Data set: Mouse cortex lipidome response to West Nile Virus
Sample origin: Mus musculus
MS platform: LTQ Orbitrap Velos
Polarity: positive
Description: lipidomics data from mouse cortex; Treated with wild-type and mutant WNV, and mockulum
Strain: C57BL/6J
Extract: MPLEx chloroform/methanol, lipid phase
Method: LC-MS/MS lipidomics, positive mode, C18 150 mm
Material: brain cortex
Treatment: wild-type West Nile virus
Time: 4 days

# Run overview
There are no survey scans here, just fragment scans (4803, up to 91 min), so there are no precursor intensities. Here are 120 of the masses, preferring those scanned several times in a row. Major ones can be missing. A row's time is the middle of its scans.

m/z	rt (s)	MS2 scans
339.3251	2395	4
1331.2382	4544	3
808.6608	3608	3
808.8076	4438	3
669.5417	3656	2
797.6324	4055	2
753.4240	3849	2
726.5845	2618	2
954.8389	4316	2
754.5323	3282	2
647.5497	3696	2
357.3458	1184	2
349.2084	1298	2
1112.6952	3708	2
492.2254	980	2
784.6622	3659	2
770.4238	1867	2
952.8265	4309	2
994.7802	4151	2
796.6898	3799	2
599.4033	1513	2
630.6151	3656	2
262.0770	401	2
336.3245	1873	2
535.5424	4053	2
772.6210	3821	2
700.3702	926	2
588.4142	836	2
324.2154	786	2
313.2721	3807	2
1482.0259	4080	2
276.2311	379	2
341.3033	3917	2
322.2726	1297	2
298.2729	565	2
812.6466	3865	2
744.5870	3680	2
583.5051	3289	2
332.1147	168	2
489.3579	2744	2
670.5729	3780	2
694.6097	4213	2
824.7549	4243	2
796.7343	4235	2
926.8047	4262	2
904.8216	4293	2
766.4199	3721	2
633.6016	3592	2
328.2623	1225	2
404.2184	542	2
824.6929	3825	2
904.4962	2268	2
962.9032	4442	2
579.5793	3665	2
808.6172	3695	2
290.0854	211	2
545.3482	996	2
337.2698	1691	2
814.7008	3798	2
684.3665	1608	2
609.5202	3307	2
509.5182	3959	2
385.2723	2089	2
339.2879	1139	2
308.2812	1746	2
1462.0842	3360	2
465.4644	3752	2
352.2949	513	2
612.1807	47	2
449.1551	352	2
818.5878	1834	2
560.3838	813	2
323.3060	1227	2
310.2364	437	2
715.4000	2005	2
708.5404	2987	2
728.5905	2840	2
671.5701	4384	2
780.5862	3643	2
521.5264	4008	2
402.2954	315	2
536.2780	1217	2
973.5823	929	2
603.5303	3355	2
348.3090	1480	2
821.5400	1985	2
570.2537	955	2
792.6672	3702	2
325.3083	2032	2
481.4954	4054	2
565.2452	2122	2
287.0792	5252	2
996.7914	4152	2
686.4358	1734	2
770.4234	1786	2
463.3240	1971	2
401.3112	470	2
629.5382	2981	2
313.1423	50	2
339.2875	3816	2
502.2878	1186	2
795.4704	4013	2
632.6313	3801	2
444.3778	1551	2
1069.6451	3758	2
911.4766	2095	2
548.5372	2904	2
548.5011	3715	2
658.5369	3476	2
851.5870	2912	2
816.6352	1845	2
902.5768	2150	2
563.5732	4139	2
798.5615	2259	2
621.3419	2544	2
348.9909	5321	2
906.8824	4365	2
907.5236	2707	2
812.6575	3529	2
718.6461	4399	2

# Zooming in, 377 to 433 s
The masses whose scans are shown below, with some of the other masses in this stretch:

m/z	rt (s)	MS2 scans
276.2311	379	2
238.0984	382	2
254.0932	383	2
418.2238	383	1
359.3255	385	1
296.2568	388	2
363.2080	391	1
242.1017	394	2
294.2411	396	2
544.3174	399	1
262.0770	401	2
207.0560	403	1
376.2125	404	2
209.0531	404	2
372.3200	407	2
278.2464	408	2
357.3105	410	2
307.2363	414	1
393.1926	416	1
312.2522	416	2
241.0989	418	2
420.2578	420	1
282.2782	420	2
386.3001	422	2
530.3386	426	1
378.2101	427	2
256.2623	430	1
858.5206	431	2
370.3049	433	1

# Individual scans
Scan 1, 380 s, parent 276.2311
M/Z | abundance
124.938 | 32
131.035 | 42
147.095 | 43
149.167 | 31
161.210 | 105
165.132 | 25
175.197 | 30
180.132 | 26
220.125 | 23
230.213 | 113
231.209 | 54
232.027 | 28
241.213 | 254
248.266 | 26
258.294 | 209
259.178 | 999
The ion is C18H30NO+. A better scan would help confirm this. Some main peaks are unassigned, so the spectrum may be mixed.

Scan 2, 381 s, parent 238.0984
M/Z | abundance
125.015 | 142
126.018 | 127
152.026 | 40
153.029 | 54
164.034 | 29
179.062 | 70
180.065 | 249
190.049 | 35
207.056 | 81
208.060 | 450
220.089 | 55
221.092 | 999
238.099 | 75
The ion is C13H17ClNO+. Some main peaks are unassigned, so the spectrum may be mixed.

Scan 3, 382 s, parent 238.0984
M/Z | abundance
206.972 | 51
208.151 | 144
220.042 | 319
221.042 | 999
The ion is C13H17ClNO+. A better scan would help confirm this. Some main peaks are unassigned, so the spectrum may be mixed.

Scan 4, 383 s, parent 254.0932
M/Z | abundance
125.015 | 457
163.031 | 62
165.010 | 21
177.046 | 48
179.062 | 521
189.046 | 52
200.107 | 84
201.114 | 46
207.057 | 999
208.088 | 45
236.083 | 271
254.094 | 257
[M+H]+ of C13H16ClNO2; best candidate, uncertain: 2-(2-chlorophenyl)-2-[hydroxy(methyl)amino]cyclohexan-1-one, CN(O)C1(c2ccccc2Cl)CCCCC1=O. Confidence 0.56. Class: Benzene and substituted derivatives.
Structure candidates for C13H16ClNO2 [M+H]+, most likely first:
56% 2-(2-chlorophenyl)-2-[hydroxy(methyl)amino]cyclohexan-1-one, CN(O)C1(c2ccccc2Cl)CCCCC1=O
14% Cyclohexanone, 2-(2-chlorophenyl)-6-hydroxy-2-(methylamino), CNC1(c2ccccc2Cl)CCCC(O)C1=O
30% none of these
Assigned peaks:
254.094 C13H17ClNO2+ precursor
236.083 C13H15ClNO+ (loss of H2O)
208.088 C12H15ClN+ (loss of CH2O2)
207.057 C12H12ClO+ (loss of CH5NO)
200.107 C13H14NO+
189.046 C12H10Cl+
179.062 C11H12Cl+ (loss of C2H5NO2)
177.046 C11H10Cl+ (loss of C2H7NO2)
163.031 C10H8Cl+ (loss of C3H9NO2)
125.015 C7H6Cl+

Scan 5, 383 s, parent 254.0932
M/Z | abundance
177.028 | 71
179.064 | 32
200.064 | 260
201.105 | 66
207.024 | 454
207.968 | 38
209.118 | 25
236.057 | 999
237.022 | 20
The ion is C13H17ClNO2+. A better scan would help confirm this. Some main peaks are unassigned, so the spectrum may be mixed.

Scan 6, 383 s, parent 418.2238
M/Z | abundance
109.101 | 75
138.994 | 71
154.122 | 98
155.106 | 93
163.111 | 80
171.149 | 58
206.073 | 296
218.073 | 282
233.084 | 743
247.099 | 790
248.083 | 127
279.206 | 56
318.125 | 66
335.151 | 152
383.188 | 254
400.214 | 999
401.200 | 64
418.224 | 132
Ion C23H33ClN3O2+, likely [M+H]+ of C23H32ClN3O2; structure open. Confidence 0.73.
Assigned peaks:
418.224 C23H33ClN3O2+ precursor
400.214 C23H31ClN3O+ (loss of H2O)
383.188 C23H28ClN2O+ (loss of H2O + NH3)
335.151 C18H24ClN2O2+ (loss of C5H9N)
318.125 C18H21ClNO2+
279.206 C16H27N2O2+
248.083 C14H15ClNO+
247.099 C14H16ClN2+
233.084 C13H14ClN2+
218.073 C13H13ClN+
206.073 C12H13ClN+
171.149 C9H19N2O+
163.111 C11H15O+
155.106 C9H15O2+
154.122 C9H16NO+
138.994 C7H4ClO+
109.101 C8H13+

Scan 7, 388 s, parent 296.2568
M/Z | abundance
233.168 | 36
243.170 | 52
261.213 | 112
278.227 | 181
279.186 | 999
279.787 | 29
The ion is C18H34NO2+. A better scan would help confirm this. Some main peaks are unassigned, so the spectrum may be mixed.

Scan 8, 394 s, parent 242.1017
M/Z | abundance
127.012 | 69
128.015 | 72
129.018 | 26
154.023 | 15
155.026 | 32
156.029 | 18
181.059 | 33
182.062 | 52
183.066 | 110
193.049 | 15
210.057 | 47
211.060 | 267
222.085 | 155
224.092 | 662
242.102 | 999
Best ion formula, uncertain: C11H16NO5+. A better scan would help confirm this. Confidence 0.76.
Assigned peaks:
242.102 C11H16NO5+ precursor
224.092 C11H14NO4+ (loss of H2O)
211.060 C10H11O5+ (loss of CH5N)
183.066 C9H11O4+ (loss of C2H5NO)

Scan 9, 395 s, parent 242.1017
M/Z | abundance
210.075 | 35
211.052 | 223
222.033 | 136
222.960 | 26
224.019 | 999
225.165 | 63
Best ion formula, uncertain: C11H16NO5+. A better scan would help confirm this. Some main peaks are unassigned, so the spectrum may be mixed.

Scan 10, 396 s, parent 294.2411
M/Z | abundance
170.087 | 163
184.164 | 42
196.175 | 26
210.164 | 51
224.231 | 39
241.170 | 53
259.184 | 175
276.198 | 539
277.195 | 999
The ion is C18H32NO2+. A better scan would help confirm this. Some main peaks are unassigned, so the spectrum may be mixed.

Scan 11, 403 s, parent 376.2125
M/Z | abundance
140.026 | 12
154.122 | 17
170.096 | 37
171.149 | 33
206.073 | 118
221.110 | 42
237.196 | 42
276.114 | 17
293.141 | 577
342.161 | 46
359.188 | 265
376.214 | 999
Ion C21H31ClN3O+, likely [M+H]+ of C21H30ClN3O; structure open. Confidence 0.78.
Assigned peaks:
376.214 C21H31ClN3O+ precursor
359.188 C21H28ClN2O+ (loss of NH3)
293.141 C16H22ClN2O+ (loss of C5H9N)
237.196 C14H25N2O+
206.073 C12H13ClN+
171.149 C9H19N2O+
170.096 C12H12N+

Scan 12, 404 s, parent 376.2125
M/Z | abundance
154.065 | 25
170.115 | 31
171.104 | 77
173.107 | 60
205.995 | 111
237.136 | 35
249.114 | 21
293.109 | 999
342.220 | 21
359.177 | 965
Best ion formula, uncertain: C21H31ClN3O+. A better scan would help confirm this.

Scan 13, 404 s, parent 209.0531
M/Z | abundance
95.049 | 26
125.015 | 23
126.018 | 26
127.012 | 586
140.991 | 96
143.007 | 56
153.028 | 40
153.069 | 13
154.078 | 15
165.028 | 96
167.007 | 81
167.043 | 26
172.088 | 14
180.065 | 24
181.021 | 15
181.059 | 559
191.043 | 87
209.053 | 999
The ion is C12H12ClO+. The selected precursor is its M+2 isotope peak.

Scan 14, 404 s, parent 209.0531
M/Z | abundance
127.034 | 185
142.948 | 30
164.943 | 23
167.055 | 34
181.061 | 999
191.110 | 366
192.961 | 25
Best ion formula, uncertain: C12H12ClO+. The selected precursor is its M+2 isotope peak.

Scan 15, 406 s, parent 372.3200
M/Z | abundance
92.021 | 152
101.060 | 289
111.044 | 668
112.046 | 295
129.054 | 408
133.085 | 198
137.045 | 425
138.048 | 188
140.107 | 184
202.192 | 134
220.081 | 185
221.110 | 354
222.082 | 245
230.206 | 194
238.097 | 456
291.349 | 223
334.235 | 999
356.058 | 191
By mass alone: 140.107 C8H14NO+, 137.045 C5H5N4O+, 111.044 C6H7O2+, 101.060 C5H9O2+.

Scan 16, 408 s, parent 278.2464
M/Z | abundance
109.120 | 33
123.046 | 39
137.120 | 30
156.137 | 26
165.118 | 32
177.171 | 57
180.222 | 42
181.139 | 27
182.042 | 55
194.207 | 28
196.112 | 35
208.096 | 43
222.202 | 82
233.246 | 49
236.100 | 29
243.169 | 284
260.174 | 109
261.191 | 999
The ion is C18H32NO+. A better scan would help confirm this. Some main peaks are unassigned, so the spectrum may be mixed.

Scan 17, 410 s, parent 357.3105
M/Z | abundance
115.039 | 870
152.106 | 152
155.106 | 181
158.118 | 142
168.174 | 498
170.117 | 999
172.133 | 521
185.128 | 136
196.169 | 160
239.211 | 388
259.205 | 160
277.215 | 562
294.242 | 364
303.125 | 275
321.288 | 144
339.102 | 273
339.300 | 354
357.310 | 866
Best ion formula, uncertain: C20H41N2O3+. Confidence 0.72.
Assigned peaks:
357.310 C20H41N2O3+ precursor
339.300 C20H39N2O2+ (loss of H2O)
321.288 C20H37N2O+ (loss of 2 H2O)
294.242 C18H32NO2+
239.211 C14H27N2O+
196.169 C12H22NO+
185.128 C9H17N2O2+
172.133 C9H18NO2+
170.117 C9H16NO2+
168.174 C11H22N+
158.118 C8H16NO2+
155.106 C9H15O2+
152.106 C9H14NO+
115.039 C5H7O3+

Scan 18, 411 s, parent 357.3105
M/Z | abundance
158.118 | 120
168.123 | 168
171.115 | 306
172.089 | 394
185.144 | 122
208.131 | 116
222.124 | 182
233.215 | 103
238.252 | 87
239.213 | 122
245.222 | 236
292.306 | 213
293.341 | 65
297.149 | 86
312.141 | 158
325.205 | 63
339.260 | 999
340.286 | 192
Best ion formula, uncertain: C20H41N2O3+. A better scan would help confirm this. Some main peaks are unassigned, so the spectrum may be mixed.

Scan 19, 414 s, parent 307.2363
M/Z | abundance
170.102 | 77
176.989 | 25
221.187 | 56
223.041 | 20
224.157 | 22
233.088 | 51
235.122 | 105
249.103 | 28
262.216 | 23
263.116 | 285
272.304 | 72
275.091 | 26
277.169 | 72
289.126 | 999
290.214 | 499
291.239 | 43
Best ion formula, uncertain: C18H31N2O2+. Some main peaks are unassigned, so the spectrum may be mixed.

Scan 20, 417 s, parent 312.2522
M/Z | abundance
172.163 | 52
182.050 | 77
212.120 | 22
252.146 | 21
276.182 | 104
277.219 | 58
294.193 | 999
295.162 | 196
Best ion formula, uncertain: C18H34NO3+. Another ion of the same compound would help confirm this. Some main peaks are unassigned, so the spectrum may be mixed.

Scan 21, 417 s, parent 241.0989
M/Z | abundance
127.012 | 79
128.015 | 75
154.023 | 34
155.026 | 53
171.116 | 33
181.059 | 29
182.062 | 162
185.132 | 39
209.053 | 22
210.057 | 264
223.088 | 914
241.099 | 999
Probably not a sample metabolite as such: iron adduct ion, FeC10H21N2O+. Confidence 0.90.

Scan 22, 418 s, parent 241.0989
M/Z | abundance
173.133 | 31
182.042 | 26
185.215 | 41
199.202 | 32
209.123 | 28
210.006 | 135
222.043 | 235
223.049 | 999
Probably not a sample metabolite as such: iron adduct ion, FeC10H21N2O+. A better scan would help confirm this. Confidence 0.88.

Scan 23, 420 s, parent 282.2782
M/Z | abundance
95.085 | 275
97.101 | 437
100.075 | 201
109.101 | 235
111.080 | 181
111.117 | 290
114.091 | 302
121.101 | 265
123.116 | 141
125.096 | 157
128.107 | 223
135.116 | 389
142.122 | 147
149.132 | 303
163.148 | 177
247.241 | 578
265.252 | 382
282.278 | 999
Tentatively the lipid FA 18:1 amide (C18H35NO, [M+H]+). Confidence 0.53.
Assigned peaks:
282.278 C18H36NO+ precursor
265.252 C18H33O+ (loss of NH3)
247.241 C18H31+ (loss of H2O + NH3)
149.132 C11H17+
142.122 C8H16NO+
135.116 C10H15+
128.107 C7H14NO+
125.096 C8H13O+
123.116 C9H15+
121.101 C9H13+
114.091 C6H12NO+
111.117 C8H15+
111.080 C7H11O+
109.101 C8H13+
100.075 C5H10NO+
97.101 C7H13+
95.085 C7H11+

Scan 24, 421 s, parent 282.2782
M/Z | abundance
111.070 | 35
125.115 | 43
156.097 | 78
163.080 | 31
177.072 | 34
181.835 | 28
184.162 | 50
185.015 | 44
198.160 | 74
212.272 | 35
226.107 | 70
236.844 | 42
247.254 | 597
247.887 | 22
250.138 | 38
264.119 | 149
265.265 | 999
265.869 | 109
Best ion formula, uncertain: C18H36NO+. Some main peaks are unassigned, so the spectrum may be mixed.

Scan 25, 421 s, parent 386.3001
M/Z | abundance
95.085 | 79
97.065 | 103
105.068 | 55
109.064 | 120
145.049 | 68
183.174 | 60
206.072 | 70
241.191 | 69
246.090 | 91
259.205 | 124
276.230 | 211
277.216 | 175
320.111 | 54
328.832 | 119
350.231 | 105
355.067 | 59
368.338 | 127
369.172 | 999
By mass alone: 97.065 C6H9O+, 95.085 C7H11+.

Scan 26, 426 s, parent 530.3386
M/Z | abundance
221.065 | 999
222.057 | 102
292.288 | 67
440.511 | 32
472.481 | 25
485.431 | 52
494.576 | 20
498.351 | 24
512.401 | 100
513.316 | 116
Ranked ion formulas (unconfirmed): C24H49N3NaO8+, score 0.17.

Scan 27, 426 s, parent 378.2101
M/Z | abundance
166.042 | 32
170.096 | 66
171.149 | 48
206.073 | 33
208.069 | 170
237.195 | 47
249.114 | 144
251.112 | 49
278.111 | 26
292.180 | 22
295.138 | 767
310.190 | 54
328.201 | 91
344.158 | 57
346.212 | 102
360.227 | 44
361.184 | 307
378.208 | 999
Precursor loses NH3 to 361.184. By mass alone: 170.096 C12H12N+.

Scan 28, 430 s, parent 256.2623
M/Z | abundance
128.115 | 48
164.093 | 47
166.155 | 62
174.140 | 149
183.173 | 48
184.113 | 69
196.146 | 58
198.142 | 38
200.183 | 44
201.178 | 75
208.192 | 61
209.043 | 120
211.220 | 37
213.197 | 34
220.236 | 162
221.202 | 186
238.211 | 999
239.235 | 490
Best ion formula, uncertain: C16H34NO+. Some main peaks are unassigned, so the spectrum may be mixed.

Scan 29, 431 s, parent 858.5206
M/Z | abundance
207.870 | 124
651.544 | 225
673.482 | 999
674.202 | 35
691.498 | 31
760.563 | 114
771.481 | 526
Ion C46H78NNaO10P+, likely [M+Na]+ of C46H78NO10P; structure open. Confidence 0.91. Class: Glycerophospholipids. A better scan would help confirm this.

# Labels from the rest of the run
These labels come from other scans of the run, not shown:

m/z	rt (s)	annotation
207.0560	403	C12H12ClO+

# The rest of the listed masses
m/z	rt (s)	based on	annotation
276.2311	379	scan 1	probably C18H30NO+ (the spectrum may be mixed)
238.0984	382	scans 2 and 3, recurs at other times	probably C13H17ClNO+ (the spectrum may be mixed) (perhaps background, or a peak's tail)
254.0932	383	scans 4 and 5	tentatively 2-(2-chlorophenyl)-2-[hydroxy(methyl)amino]cyclohexan-1-one, C13H16ClNO2 [M+H]+
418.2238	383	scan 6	probably C23H32ClN3O2 [M+H]+
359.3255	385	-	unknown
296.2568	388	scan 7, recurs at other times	probably C18H34NO2+ (the spectrum may be mixed) (perhaps background, or a peak's tail)
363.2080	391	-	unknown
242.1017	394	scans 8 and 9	tentatively C11H16NO5+
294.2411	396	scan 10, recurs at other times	probably C18H32NO2+ (the spectrum may be mixed) (perhaps background, or a peak's tail)
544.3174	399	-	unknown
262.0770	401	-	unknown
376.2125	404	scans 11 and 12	probably C21H30ClN3O [M+H]+
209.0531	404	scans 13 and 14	perhaps an isotope peak of C12H12ClO+
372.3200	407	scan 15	unknown
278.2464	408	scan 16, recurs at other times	probably C18H32NO+ (the spectrum may be mixed) (perhaps background, or a peak's tail)
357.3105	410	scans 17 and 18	tentatively C20H41N2O3+
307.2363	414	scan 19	tentatively C18H31N2O2+ (the spectrum may be mixed)
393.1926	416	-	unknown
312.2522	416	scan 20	tentatively C18H34NO3+ (the spectrum may be mixed)
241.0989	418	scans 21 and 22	probably an iron adduct ion
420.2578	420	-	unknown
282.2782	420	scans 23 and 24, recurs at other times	tentatively FA 18:1 amide, C18H35NO [M+H]+, usually a lab contaminant (perhaps background, or a peak's tail)
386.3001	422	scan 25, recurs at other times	unknown (perhaps background, or a peak's tail)
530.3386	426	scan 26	unknown
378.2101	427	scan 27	unknown
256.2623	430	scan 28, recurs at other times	tentatively C16H34NO+ (the spectrum may be mixed) (perhaps background, or a peak's tail)
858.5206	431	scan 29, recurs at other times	probably C46H78NO10P [M+Na]+ (perhaps background, or a peak's tail)
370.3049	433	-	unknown